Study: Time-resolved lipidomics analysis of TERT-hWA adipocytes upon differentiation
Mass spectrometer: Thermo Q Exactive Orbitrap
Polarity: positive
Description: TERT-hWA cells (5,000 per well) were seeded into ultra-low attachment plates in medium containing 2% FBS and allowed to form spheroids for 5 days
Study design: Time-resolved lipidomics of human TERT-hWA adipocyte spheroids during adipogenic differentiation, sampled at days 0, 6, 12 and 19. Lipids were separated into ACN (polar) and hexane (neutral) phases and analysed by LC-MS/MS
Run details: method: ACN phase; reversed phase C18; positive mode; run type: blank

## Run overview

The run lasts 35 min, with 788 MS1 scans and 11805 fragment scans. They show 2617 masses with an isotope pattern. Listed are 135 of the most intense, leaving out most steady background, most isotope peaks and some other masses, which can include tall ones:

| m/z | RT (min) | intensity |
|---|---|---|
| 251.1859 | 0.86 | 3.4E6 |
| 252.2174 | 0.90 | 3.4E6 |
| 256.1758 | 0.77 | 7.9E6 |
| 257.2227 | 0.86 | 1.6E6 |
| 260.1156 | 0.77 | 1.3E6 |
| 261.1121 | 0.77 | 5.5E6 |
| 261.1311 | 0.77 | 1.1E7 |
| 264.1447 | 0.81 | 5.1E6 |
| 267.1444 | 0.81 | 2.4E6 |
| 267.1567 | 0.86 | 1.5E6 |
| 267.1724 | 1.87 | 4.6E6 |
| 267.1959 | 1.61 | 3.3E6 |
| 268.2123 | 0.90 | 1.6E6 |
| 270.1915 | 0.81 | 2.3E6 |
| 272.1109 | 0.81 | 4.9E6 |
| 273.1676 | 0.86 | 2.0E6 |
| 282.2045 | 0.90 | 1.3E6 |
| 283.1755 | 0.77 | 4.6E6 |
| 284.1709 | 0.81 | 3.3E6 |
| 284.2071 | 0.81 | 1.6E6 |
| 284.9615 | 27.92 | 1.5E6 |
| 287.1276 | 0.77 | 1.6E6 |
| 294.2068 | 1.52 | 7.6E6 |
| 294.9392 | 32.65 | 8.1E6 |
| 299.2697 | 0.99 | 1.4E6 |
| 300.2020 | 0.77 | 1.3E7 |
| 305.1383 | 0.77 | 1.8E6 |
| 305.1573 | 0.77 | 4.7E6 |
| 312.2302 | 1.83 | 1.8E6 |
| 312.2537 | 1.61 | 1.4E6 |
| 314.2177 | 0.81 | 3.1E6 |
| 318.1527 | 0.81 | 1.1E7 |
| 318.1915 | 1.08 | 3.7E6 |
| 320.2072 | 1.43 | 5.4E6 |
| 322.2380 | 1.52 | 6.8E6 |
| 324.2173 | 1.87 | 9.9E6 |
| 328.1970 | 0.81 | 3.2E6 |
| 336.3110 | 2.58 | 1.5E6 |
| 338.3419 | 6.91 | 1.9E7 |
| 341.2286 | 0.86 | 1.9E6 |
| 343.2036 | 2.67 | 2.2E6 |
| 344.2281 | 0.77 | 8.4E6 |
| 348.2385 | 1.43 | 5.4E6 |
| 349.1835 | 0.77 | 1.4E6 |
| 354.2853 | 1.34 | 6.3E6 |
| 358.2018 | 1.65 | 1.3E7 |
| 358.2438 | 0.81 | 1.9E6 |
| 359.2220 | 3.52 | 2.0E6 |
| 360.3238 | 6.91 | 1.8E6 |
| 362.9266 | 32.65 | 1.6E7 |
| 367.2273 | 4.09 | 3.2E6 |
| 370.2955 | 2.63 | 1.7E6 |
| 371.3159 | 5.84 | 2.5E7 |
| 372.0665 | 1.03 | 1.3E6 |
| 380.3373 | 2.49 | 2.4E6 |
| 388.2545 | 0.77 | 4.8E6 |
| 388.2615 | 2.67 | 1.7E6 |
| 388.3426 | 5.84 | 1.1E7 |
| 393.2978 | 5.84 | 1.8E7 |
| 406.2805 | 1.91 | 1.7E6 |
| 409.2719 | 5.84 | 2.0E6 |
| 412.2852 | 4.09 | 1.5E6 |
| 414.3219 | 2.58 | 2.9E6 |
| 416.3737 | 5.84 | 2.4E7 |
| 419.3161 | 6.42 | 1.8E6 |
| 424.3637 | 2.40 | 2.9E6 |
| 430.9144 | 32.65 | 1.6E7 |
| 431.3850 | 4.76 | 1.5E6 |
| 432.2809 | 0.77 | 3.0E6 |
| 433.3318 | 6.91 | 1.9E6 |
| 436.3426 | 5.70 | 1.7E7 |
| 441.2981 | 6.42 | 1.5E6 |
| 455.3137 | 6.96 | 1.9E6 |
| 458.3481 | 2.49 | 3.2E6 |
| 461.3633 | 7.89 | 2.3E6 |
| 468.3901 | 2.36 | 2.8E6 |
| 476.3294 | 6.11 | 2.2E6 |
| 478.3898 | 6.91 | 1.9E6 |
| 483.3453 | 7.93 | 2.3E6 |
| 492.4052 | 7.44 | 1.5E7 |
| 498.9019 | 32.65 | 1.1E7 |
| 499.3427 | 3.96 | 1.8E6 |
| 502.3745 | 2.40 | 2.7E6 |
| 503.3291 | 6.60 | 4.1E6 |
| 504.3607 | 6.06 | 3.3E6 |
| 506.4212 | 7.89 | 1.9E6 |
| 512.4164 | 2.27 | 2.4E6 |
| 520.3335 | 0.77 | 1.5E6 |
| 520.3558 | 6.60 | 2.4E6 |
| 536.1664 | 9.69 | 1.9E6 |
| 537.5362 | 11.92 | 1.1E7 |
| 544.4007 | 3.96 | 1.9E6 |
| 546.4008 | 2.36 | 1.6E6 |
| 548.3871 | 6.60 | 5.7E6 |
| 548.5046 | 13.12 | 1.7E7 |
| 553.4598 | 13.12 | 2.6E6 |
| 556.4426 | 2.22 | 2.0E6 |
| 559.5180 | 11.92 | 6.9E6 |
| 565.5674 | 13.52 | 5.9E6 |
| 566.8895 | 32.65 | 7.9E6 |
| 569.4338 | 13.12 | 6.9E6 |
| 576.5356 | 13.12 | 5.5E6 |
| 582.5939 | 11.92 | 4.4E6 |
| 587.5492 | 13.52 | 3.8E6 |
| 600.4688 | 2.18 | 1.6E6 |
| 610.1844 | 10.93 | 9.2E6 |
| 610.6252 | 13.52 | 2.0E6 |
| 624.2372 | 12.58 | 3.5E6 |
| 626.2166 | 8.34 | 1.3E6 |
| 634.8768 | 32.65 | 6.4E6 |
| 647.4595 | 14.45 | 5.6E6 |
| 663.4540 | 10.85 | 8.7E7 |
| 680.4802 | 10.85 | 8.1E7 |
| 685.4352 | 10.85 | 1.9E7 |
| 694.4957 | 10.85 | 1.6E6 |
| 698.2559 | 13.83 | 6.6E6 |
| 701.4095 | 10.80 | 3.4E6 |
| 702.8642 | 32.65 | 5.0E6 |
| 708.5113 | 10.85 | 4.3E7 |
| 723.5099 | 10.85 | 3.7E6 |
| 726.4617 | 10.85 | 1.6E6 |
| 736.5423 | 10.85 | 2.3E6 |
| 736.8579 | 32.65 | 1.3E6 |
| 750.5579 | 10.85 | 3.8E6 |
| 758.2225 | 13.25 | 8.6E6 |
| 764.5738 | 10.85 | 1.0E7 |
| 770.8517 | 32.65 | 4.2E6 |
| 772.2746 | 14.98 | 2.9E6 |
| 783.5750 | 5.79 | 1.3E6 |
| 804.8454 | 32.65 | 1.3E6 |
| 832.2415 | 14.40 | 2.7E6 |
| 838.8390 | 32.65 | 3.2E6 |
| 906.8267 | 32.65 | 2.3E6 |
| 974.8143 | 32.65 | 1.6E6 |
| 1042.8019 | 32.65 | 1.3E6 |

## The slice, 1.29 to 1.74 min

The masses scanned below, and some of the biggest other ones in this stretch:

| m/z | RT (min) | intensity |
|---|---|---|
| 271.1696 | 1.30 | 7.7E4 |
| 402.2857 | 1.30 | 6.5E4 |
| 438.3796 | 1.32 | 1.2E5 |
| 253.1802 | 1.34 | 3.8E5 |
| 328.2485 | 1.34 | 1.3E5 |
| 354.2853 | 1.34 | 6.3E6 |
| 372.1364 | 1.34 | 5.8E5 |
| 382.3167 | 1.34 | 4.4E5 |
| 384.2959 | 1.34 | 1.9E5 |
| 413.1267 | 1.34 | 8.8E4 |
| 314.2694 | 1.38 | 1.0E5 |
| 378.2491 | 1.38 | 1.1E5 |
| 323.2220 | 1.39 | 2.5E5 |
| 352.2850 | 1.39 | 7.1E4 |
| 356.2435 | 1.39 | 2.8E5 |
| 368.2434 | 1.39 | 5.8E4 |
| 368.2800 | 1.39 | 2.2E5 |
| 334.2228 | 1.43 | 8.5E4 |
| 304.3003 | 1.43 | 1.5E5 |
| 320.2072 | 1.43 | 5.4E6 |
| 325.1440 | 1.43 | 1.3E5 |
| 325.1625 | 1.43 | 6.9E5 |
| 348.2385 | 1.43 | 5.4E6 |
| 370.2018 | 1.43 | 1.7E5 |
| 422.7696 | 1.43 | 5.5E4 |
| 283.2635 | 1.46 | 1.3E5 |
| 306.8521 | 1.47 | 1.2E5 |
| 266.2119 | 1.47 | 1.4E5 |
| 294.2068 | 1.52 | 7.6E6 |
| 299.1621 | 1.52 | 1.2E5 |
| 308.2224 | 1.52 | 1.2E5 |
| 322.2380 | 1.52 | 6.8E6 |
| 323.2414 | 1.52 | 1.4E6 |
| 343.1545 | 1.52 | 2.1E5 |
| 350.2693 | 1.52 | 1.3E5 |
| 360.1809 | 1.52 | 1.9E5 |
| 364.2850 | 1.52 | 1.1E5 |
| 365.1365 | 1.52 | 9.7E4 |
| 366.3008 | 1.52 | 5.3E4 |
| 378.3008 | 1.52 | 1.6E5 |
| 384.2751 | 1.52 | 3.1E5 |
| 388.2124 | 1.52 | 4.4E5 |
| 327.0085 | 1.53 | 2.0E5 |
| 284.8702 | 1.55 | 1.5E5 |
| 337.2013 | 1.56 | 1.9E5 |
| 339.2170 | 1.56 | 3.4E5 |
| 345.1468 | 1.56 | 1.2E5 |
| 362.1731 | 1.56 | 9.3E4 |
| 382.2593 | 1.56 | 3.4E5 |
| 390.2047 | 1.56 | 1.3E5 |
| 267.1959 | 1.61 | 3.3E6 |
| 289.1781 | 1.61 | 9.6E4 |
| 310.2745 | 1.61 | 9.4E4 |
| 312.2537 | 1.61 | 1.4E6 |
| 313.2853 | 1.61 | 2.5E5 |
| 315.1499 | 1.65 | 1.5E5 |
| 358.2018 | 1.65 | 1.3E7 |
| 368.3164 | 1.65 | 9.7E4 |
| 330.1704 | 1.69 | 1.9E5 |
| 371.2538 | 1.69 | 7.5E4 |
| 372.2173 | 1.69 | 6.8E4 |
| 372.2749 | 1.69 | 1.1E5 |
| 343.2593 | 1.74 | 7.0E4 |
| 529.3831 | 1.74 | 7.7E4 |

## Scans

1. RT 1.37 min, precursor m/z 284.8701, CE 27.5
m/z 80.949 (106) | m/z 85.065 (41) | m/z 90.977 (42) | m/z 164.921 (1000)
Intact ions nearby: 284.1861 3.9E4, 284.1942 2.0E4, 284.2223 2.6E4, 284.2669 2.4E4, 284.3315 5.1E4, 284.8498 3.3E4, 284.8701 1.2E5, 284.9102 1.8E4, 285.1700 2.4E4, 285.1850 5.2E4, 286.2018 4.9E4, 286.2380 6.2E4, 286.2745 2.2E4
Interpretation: Reads as inorganic or metal-containing ion. (p = 0.80) The spectrum may be mixed.

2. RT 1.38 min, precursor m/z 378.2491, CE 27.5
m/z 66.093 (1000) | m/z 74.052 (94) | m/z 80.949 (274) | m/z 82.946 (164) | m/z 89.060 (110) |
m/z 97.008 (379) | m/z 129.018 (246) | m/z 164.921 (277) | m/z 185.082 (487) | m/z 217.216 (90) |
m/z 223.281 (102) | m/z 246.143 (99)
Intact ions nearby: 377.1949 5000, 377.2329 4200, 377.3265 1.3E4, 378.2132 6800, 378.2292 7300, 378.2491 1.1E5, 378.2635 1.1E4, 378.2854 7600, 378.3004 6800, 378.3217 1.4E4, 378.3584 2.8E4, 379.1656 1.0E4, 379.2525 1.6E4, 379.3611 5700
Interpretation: Fragment formulas: 185.082 C9H13O4+, 129.018 C5H5O4+. Tentative composition C18H36NO7+. Some main peaks are unassigned, so the spectrum may be mixed.

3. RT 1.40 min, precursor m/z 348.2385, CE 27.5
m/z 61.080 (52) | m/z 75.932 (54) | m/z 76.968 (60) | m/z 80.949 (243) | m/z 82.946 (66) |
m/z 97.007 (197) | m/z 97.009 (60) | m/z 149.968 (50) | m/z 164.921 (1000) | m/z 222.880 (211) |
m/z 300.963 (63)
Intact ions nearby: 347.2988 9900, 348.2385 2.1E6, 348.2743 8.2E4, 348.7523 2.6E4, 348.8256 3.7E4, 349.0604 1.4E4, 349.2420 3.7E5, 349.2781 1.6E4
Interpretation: Tentative composition C17H34NO6+. This spectrum alone may not be enough to confirm it. Some main peaks are unassigned, so the spectrum may be mixed.

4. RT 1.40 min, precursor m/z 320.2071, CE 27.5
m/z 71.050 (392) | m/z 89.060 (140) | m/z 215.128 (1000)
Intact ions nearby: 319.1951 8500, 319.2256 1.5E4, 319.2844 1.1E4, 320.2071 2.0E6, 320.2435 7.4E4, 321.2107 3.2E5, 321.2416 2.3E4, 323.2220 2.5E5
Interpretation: Fragment formulas: 215.128 C11H19O4+, 71.050 C4H7O+. [M+NH4]+ of C15H26O6, probably Tributyrin (C4:0), CCCC(=O)OCC(COC(=O)CCC)OC(=O)CCC. (p = 0.80).
Possible structures for C15H26O6 [M+NH4]+ (probability):
Tributyrin (C4:0), CCCC(=O)OCC(COC(=O)CCC)OC(=O)CCC (80%)
2,3-bis(2-methylpropanoyloxy)propyl 2-methylpropanoate, CC(C)C(=O)OCC(COC(=O)C(C)C)OC(=O)C(C)C (4%)
none of these (16%)

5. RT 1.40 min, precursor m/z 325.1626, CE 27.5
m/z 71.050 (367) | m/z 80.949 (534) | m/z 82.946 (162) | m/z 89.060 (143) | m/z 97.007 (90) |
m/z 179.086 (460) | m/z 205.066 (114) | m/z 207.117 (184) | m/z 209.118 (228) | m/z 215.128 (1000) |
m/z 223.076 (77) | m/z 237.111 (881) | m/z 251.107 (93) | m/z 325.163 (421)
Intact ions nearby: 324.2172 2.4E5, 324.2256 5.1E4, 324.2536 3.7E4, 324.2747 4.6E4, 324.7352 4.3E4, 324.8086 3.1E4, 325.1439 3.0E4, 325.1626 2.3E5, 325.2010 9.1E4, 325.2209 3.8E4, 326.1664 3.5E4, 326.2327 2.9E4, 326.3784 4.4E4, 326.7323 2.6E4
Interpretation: Comes out with scan 4, and the two masses fit one molecule, C15H26O6, as [M+NH4]+ there and [M+Na]+ here. Peaks explained: 237.111 C11H18NaO4+, 215.128 C11H19O4+, 209.118 C12H17O3+, 71.050 C4H7O+. [M+Na]+ of C15H26O6, probably Tributyrin (C4:0), CCCC(=O)OCC(COC(=O)CCC)OC(=O)CCC. (p = 0.84) Likely class: Glycerolipids. The spectrum may be mixed.
Possible structures for C15H26O6 [M+Na]+ (probability):
Tributyrin (C4:0), CCCC(=O)OCC(COC(=O)CCC)OC(=O)CCC (84%)
1,1-di(butanoyloxy)propyl butanoate, CCCC(=O)OC(CC)(OC(=O)CCC)OC(=O)CCC (4%)
2,3-bis(2-methylpropanoyloxy)propyl 2-methylpropanoate, CC(C)C(=O)OCC(COC(=O)C(C)C)OC(=O)C(C)C (3%)
none of these (9%)

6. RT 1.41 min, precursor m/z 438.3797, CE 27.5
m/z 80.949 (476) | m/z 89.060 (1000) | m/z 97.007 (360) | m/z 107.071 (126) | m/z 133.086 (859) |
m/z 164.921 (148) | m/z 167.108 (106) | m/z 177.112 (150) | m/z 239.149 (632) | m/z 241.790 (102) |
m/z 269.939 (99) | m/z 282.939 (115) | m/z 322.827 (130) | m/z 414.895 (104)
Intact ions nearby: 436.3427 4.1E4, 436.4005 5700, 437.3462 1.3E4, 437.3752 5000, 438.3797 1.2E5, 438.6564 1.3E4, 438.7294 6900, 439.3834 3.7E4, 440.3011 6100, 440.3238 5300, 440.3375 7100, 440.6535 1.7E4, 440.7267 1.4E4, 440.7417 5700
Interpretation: Assigned product ions: 239.149 C10H23O6+, 107.071 C4H11O3+. C23H52NO6+; most likely C23H48O6 as [M+NH4]+. No structure assigned. (p = 0.91). Likely class: Organooxygen compounds.
Possible structures for C23H48O6 [M+NH4]+ (probability):
2-[2-[2-[2-(2-tridecoxyethoxy)ethoxy]ethoxy]ethoxy]ethanol, CCCCCCCCCCCCCOCCOCCOCCOCCOCCO (31%)
CCCCCCCCCCCC(C)OCCOCCOCCOCCOCCO (in silico) (5%)
none of these (64%)

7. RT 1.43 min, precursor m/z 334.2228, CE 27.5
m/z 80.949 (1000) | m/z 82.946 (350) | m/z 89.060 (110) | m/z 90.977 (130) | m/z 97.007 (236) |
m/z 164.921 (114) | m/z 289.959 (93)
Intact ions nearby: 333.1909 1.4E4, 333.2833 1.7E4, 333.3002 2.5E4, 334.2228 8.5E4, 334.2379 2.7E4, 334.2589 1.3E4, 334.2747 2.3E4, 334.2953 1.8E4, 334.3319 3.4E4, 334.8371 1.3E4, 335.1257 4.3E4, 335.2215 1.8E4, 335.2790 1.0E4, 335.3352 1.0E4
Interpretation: Tentative composition C16H32NO6+. Another ion of the same compound would help confirm this. Some main peaks are unassigned, so the spectrum may be mixed. The spectrum may be mixed.

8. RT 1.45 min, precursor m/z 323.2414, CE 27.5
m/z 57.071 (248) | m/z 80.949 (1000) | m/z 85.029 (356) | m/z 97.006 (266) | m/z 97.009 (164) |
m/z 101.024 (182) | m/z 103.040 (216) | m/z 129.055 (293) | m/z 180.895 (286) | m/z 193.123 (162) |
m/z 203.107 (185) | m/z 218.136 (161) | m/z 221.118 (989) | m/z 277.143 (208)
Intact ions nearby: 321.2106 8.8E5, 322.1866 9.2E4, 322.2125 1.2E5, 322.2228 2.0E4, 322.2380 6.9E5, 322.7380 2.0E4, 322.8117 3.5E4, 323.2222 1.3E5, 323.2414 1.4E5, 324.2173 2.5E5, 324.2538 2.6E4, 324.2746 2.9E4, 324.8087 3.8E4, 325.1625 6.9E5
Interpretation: Tentative composition C19H32NO3+. The selected precursor is its M+1 isotope peak. The spectrum may be mixed.

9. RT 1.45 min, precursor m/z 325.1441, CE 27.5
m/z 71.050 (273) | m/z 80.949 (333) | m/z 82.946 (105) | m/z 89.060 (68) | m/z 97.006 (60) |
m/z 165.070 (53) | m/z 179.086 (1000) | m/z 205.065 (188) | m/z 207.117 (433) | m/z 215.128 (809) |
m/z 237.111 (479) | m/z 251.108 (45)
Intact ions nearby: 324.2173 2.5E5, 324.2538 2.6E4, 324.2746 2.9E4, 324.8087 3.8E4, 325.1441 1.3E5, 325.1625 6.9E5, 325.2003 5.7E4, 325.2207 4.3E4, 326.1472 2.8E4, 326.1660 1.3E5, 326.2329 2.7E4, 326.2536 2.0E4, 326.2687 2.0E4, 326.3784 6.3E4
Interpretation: Fragments: 207.117 C16H15+, 179.086 C14H11+. C20H21O4+; most likely C20H20O4 as [M+H]+. No structure assigned. (p = 0.85) The spectrum may be mixed.

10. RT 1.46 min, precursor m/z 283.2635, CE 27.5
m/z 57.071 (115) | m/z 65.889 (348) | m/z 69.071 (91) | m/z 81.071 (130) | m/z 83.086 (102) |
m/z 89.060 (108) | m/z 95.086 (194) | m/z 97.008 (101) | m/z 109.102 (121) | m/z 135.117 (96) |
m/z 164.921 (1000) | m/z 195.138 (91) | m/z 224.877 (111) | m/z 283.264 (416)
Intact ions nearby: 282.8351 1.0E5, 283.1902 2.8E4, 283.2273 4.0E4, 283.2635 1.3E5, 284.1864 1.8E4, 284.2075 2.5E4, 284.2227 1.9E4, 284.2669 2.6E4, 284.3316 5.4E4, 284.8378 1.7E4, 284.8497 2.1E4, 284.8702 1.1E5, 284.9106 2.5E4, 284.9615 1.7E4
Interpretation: Assigned product ions: 135.117 C10H15+, 109.102 C8H13+, 95.086 C7H11+, 83.086 C6H11+, 81.071 C6H9+, 57.071 C4H9+. C18H35O2+; most likely C18H34O2 as [M+H]+. No structure assigned. Some main peaks are unassigned, so the spectrum may be mixed. The spectrum may be mixed.

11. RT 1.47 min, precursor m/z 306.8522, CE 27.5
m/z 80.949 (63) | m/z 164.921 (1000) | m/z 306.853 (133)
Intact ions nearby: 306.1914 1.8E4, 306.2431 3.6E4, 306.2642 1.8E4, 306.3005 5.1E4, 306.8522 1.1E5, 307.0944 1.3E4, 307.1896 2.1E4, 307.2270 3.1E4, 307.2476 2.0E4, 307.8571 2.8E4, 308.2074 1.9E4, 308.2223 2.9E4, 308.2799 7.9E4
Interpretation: Reads as inorganic or metal-containing ion. (p = 0.80) The spectrum may be mixed.

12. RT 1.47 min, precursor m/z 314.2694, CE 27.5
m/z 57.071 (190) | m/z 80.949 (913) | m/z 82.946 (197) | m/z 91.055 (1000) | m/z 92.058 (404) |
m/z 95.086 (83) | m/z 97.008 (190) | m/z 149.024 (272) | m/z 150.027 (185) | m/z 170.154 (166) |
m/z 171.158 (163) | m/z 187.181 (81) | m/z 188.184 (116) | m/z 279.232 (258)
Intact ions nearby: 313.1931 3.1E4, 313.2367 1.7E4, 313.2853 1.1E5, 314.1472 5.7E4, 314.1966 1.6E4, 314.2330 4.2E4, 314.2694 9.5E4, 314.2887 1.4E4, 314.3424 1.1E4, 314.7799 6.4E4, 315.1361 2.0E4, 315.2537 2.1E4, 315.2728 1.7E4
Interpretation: Assigned ions: 279.232 C18H31O2+, 170.154 C10H20NO+, 91.055 C7H7+, 57.071 C4H9+. Tentatively the lipid FA 18:2;O (C18H32O3, [M+NH4]+). Some main peaks are unassigned, so the spectrum may be mixed. The spectrum may be mixed.

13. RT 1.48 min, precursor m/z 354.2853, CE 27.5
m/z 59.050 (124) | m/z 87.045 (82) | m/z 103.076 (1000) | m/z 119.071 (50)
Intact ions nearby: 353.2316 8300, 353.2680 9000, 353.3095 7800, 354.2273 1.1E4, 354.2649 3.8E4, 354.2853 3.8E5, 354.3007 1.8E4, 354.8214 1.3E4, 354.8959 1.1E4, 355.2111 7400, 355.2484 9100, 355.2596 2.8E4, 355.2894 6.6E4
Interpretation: Fragments: 103.076 C5H11O2+, 87.045 C4H7O2+, 59.050 C3H7O+. C17H40NO6+; most likely C17H36O6 as [M+NH4]+. No structure assigned. (p = 0.94). Likely class: Organooxygen compounds.
Possible structures for C17H36O6 [M+NH4]+ (probability):
CCCCOCCOCCOCOCCOCCOCCCC (32%)
none of these (68%)

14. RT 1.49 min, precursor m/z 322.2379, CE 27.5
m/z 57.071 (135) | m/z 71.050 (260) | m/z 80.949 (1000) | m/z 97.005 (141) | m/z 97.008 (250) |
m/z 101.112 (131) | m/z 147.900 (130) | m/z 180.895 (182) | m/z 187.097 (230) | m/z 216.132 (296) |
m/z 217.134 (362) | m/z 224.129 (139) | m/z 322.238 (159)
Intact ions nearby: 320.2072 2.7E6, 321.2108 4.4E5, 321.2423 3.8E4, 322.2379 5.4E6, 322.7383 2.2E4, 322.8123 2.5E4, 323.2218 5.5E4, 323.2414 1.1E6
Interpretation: Tentative composition C19H32NO3+. A better scan would help confirm this. Some main peaks are unassigned, so the spectrum may be mixed.

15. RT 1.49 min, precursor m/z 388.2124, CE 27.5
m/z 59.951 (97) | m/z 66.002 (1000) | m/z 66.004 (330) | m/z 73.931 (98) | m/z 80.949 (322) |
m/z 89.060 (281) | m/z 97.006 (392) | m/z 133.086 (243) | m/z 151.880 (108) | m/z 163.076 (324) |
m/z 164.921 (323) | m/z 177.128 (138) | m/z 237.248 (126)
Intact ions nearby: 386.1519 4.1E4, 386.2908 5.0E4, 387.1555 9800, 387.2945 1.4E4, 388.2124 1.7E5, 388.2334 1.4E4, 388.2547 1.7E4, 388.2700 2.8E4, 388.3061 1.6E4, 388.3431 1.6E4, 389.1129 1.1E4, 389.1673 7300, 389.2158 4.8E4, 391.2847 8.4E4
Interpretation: Tentative composition C22H30NO5+. This spectrum alone may not be enough to confirm it. Some main peaks are unassigned, so the spectrum may be mixed.

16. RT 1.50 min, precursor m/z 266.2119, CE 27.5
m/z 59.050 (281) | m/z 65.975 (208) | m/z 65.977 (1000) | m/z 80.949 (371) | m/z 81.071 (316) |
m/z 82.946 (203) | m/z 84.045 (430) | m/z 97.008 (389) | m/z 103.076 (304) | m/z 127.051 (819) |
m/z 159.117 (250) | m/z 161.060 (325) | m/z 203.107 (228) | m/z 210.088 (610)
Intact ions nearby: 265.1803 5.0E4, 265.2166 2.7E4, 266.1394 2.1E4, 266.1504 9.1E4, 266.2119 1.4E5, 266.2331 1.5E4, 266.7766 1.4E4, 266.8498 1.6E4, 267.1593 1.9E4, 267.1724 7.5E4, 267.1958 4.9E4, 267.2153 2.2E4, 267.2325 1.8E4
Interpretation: By mass alone: 103.076 C5H11O2+, 84.045 C4H6NO+, 81.071 C6H9+. Often a marker: 84.045 (glutamate or glutamine fragment); isomers are possible. The spectrum may be mixed.

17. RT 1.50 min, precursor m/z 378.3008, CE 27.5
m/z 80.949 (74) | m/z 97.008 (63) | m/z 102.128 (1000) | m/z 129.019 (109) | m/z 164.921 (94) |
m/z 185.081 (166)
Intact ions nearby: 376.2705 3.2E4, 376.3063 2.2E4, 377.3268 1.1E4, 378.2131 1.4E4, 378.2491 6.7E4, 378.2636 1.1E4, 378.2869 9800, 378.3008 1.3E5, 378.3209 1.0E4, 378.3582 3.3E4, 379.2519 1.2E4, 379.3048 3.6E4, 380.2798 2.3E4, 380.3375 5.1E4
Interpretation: Tentative formulas, best first: C23H40NO3+ 0.19. By mass alone: 129.019 C5H5O4+, 102.128 C6H16N+. The spectrum may be mixed.

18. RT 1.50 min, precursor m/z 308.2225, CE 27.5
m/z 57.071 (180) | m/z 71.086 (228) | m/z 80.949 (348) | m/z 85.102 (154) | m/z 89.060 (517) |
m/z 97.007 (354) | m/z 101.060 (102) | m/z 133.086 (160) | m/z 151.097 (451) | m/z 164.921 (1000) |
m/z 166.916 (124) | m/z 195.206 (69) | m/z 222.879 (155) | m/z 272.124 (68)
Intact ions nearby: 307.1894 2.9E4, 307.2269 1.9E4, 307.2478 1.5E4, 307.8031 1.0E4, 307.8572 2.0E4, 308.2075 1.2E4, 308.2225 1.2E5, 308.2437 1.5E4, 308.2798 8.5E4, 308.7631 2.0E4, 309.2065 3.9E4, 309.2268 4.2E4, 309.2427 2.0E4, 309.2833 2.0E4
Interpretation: The ion is C18H30NO3+. Another ion of the same compound would help confirm this. Some main peaks are unassigned, so the spectrum may be mixed. The spectrum may be mixed.

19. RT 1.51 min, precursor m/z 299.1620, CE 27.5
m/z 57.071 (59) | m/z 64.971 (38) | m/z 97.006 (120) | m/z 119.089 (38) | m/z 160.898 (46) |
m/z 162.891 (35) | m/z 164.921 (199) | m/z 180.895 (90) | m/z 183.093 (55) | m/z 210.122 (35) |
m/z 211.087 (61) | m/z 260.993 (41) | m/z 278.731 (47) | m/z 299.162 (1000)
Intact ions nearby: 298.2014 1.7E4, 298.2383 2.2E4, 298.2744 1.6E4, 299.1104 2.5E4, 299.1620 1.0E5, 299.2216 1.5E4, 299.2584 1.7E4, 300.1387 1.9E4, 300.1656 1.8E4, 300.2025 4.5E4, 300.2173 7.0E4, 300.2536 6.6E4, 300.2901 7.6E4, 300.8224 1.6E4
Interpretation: Tentative composition C17H24NaO3+. Another ion of the same compound would help confirm this. The spectrum may be mixed.

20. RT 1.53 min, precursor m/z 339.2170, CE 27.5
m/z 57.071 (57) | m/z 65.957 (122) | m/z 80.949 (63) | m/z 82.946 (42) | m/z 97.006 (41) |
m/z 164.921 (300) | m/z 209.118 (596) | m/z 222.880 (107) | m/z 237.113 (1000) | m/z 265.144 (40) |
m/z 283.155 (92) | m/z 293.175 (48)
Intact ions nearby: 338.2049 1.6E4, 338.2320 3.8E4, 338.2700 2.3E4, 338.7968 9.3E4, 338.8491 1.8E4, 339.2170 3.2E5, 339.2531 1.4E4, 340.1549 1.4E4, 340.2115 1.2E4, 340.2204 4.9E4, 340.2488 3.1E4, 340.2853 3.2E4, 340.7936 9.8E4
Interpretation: Tentative composition C19H31O5+. (p = 0.51)

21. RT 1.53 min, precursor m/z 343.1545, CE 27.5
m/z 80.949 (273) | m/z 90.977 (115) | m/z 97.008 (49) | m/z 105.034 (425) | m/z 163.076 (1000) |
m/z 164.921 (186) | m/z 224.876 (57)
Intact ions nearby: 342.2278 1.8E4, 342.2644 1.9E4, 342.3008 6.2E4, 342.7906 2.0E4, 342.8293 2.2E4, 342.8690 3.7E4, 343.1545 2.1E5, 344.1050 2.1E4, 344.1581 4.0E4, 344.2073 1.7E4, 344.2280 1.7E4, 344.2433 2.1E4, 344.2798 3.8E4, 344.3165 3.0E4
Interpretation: Tentative formulas, best first: C20H23O5+ 0.66.

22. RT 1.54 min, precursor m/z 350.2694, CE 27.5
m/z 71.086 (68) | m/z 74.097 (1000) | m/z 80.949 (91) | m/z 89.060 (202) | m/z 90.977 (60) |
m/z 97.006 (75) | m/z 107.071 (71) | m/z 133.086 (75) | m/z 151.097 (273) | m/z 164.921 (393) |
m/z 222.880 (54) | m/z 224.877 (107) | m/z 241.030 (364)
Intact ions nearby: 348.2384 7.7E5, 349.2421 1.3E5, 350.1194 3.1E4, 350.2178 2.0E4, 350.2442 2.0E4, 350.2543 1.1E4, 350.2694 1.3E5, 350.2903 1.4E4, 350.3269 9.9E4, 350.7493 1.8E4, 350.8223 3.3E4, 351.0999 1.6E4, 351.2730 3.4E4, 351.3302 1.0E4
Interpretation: Assigned ions: 107.071 C4H11O3+, 74.097 C4H12N+. Tentative composition C21H36NO3+. (p = 0.72) The spectrum may be mixed.

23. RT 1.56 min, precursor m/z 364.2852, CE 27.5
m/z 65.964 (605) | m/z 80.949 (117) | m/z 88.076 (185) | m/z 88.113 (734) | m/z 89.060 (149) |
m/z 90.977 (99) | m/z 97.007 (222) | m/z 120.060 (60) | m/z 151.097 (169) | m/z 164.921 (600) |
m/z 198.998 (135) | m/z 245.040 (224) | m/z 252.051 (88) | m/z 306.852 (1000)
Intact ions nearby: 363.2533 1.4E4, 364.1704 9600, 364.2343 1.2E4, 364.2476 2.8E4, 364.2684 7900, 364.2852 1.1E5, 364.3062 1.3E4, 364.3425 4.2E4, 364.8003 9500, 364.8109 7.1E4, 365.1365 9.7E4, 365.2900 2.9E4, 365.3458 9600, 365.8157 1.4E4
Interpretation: Fragments: 88.113 C5H14N+, 88.076 C4H10NO+. The ion is C22H38NO3+. Some main peaks are unassigned, so the spectrum may be mixed. The spectrum may be mixed.

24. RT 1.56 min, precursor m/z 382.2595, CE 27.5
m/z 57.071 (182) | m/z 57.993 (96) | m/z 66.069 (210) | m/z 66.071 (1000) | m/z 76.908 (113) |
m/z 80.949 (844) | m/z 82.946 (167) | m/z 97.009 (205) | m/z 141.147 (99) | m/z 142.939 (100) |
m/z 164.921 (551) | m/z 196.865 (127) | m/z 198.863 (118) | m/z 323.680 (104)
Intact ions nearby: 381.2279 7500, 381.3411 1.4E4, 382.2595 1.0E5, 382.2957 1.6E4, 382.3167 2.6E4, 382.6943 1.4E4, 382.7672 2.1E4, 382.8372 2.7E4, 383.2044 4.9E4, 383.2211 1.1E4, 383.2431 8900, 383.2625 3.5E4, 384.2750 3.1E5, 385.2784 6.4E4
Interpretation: Tentative composition C21H36NO5+. A better scan would help confirm this. Some main peaks are unassigned, so the spectrum may be mixed.

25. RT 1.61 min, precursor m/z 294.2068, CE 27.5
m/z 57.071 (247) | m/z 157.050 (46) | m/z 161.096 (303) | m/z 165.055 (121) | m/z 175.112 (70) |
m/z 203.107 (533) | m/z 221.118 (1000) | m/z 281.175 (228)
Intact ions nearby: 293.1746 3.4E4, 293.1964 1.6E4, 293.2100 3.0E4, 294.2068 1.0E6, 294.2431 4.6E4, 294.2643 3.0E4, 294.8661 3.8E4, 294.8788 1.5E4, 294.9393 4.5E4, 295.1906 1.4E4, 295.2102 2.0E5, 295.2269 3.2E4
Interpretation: Peaks explained: 221.118 C13H17O3+, 161.096 C11H13O+. The ion is C17H28NO3+. (p = 1.00) Likely class: Benzene and substituted derivatives.

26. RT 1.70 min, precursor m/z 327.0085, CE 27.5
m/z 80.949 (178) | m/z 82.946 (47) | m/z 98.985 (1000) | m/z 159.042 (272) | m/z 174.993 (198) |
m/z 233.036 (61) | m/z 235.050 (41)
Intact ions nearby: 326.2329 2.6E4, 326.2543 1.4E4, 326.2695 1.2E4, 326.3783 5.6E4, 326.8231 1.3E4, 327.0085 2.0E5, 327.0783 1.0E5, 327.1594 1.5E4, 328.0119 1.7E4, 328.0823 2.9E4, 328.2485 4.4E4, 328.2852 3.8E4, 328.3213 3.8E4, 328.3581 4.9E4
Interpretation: Tentative composition C9H19Cl3O4P+.

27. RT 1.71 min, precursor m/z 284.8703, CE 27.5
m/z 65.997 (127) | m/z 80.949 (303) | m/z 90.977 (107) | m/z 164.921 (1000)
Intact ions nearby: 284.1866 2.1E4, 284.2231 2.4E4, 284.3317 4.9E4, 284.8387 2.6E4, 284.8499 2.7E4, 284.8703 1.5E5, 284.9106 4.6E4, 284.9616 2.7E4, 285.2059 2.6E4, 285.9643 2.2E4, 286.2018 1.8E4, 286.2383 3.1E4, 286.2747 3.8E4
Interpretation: Reads as inorganic or metal-containing ion. (p = 0.80) The spectrum may be mixed.

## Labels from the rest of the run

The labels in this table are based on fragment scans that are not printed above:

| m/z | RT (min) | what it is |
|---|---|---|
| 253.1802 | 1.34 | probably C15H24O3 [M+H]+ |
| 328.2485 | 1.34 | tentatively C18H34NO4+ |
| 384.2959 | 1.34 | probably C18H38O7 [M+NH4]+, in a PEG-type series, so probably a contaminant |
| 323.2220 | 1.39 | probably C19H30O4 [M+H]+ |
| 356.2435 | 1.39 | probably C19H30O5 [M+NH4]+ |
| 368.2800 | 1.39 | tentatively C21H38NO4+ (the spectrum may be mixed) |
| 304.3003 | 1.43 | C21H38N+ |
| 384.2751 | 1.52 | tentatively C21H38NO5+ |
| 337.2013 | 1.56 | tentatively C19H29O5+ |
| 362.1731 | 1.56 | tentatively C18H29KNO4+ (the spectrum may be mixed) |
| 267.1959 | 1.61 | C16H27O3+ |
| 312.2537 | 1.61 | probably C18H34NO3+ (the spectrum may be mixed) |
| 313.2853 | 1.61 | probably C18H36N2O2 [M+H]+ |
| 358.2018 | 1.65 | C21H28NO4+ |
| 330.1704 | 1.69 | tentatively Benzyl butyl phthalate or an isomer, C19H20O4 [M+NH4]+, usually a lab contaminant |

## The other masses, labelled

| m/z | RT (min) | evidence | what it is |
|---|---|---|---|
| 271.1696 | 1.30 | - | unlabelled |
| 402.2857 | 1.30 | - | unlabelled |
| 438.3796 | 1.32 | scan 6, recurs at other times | probably C23H48O6 [M+NH4]+ (perhaps background, or a peak's tail) |
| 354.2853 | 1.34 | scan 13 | probably C17H36O6 [M+NH4]+ |
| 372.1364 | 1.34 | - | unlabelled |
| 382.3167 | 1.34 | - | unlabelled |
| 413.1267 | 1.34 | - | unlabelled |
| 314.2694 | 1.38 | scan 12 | tentatively FA 18:2;O, C18H32O3 [M+NH4]+ (the spectrum may be mixed) |
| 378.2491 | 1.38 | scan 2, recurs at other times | tentatively C18H36NO7+ (the spectrum may be mixed) (perhaps background, or a peak's tail) |
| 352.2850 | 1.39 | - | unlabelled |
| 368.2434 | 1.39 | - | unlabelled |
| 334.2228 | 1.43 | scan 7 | tentatively C16H32NO6+ (the spectrum may be mixed) |
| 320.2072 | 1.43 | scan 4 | likely Tributyrin (C4:0), C15H26O6 [M+NH4]+ |
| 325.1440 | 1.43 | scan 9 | probably C20H20O4 [M+H]+ (the spectrum may be mixed) |
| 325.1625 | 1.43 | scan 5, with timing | probably [M+Na]+ of the molecule that gives 320.2072 (likely Tributyrin (C4:0)) |
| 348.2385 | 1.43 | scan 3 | tentatively C17H34NO6+ (the spectrum may be mixed) |
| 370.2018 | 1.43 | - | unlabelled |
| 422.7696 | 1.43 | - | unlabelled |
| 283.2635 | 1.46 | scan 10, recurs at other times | probably C18H34O2 [M+H]+ (the spectrum may be mixed) (perhaps background, or a peak's tail) |
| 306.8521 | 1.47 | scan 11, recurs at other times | probably an inorganic or metal-containing ion (perhaps background, or a peak's tail) |
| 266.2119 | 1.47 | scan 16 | unlabelled |
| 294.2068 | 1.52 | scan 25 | C17H28NO3+ |
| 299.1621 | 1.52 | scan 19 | tentatively C17H24NaO3+ (the spectrum may be mixed) |
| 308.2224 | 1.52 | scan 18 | probably C18H30NO3+ (the spectrum may be mixed) |
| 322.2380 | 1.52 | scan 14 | tentatively C19H32NO3+ (the spectrum may be mixed) |
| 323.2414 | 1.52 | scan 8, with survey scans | probably an isotope peak of 322.2380 |
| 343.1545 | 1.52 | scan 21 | unlabelled |
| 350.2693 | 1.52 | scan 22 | tentatively C21H36NO3+ (the spectrum may be mixed) |
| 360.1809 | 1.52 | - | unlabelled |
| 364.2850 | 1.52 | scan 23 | probably C22H38NO3+ (the spectrum may be mixed) |
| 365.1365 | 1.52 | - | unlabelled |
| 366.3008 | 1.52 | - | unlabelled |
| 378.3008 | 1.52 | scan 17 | unlabelled |
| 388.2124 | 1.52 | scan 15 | tentatively C22H30NO5+ (the spectrum may be mixed) |
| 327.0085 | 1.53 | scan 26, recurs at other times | tentatively C9H19Cl3O4P+ (perhaps background, or a peak's tail) |
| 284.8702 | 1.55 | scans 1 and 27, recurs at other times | probably an inorganic or metal-containing ion (perhaps background, or a peak's tail) |
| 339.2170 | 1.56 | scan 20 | tentatively C19H31O5+ |
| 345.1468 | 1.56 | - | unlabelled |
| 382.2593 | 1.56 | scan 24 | tentatively C21H36NO5+ (the spectrum may be mixed) |
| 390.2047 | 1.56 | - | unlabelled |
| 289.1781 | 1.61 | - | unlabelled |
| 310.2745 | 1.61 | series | probably an ethoxylated polymer, in a series 44.026 Da apart in neutral mass |
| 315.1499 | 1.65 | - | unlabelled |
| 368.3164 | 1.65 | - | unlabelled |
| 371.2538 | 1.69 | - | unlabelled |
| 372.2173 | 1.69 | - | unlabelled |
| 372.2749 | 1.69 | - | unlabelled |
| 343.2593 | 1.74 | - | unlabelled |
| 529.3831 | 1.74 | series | probably an ethoxylated polymer, in a series 44.026 Da apart in neutral mass |

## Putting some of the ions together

- At 1.43 min, 2 masses probably come from one molecule, likely Tributyrin (C4:0) (C15H26O6): 320.2072 [M+NH4]+ and 325.1625 [M+Na]+.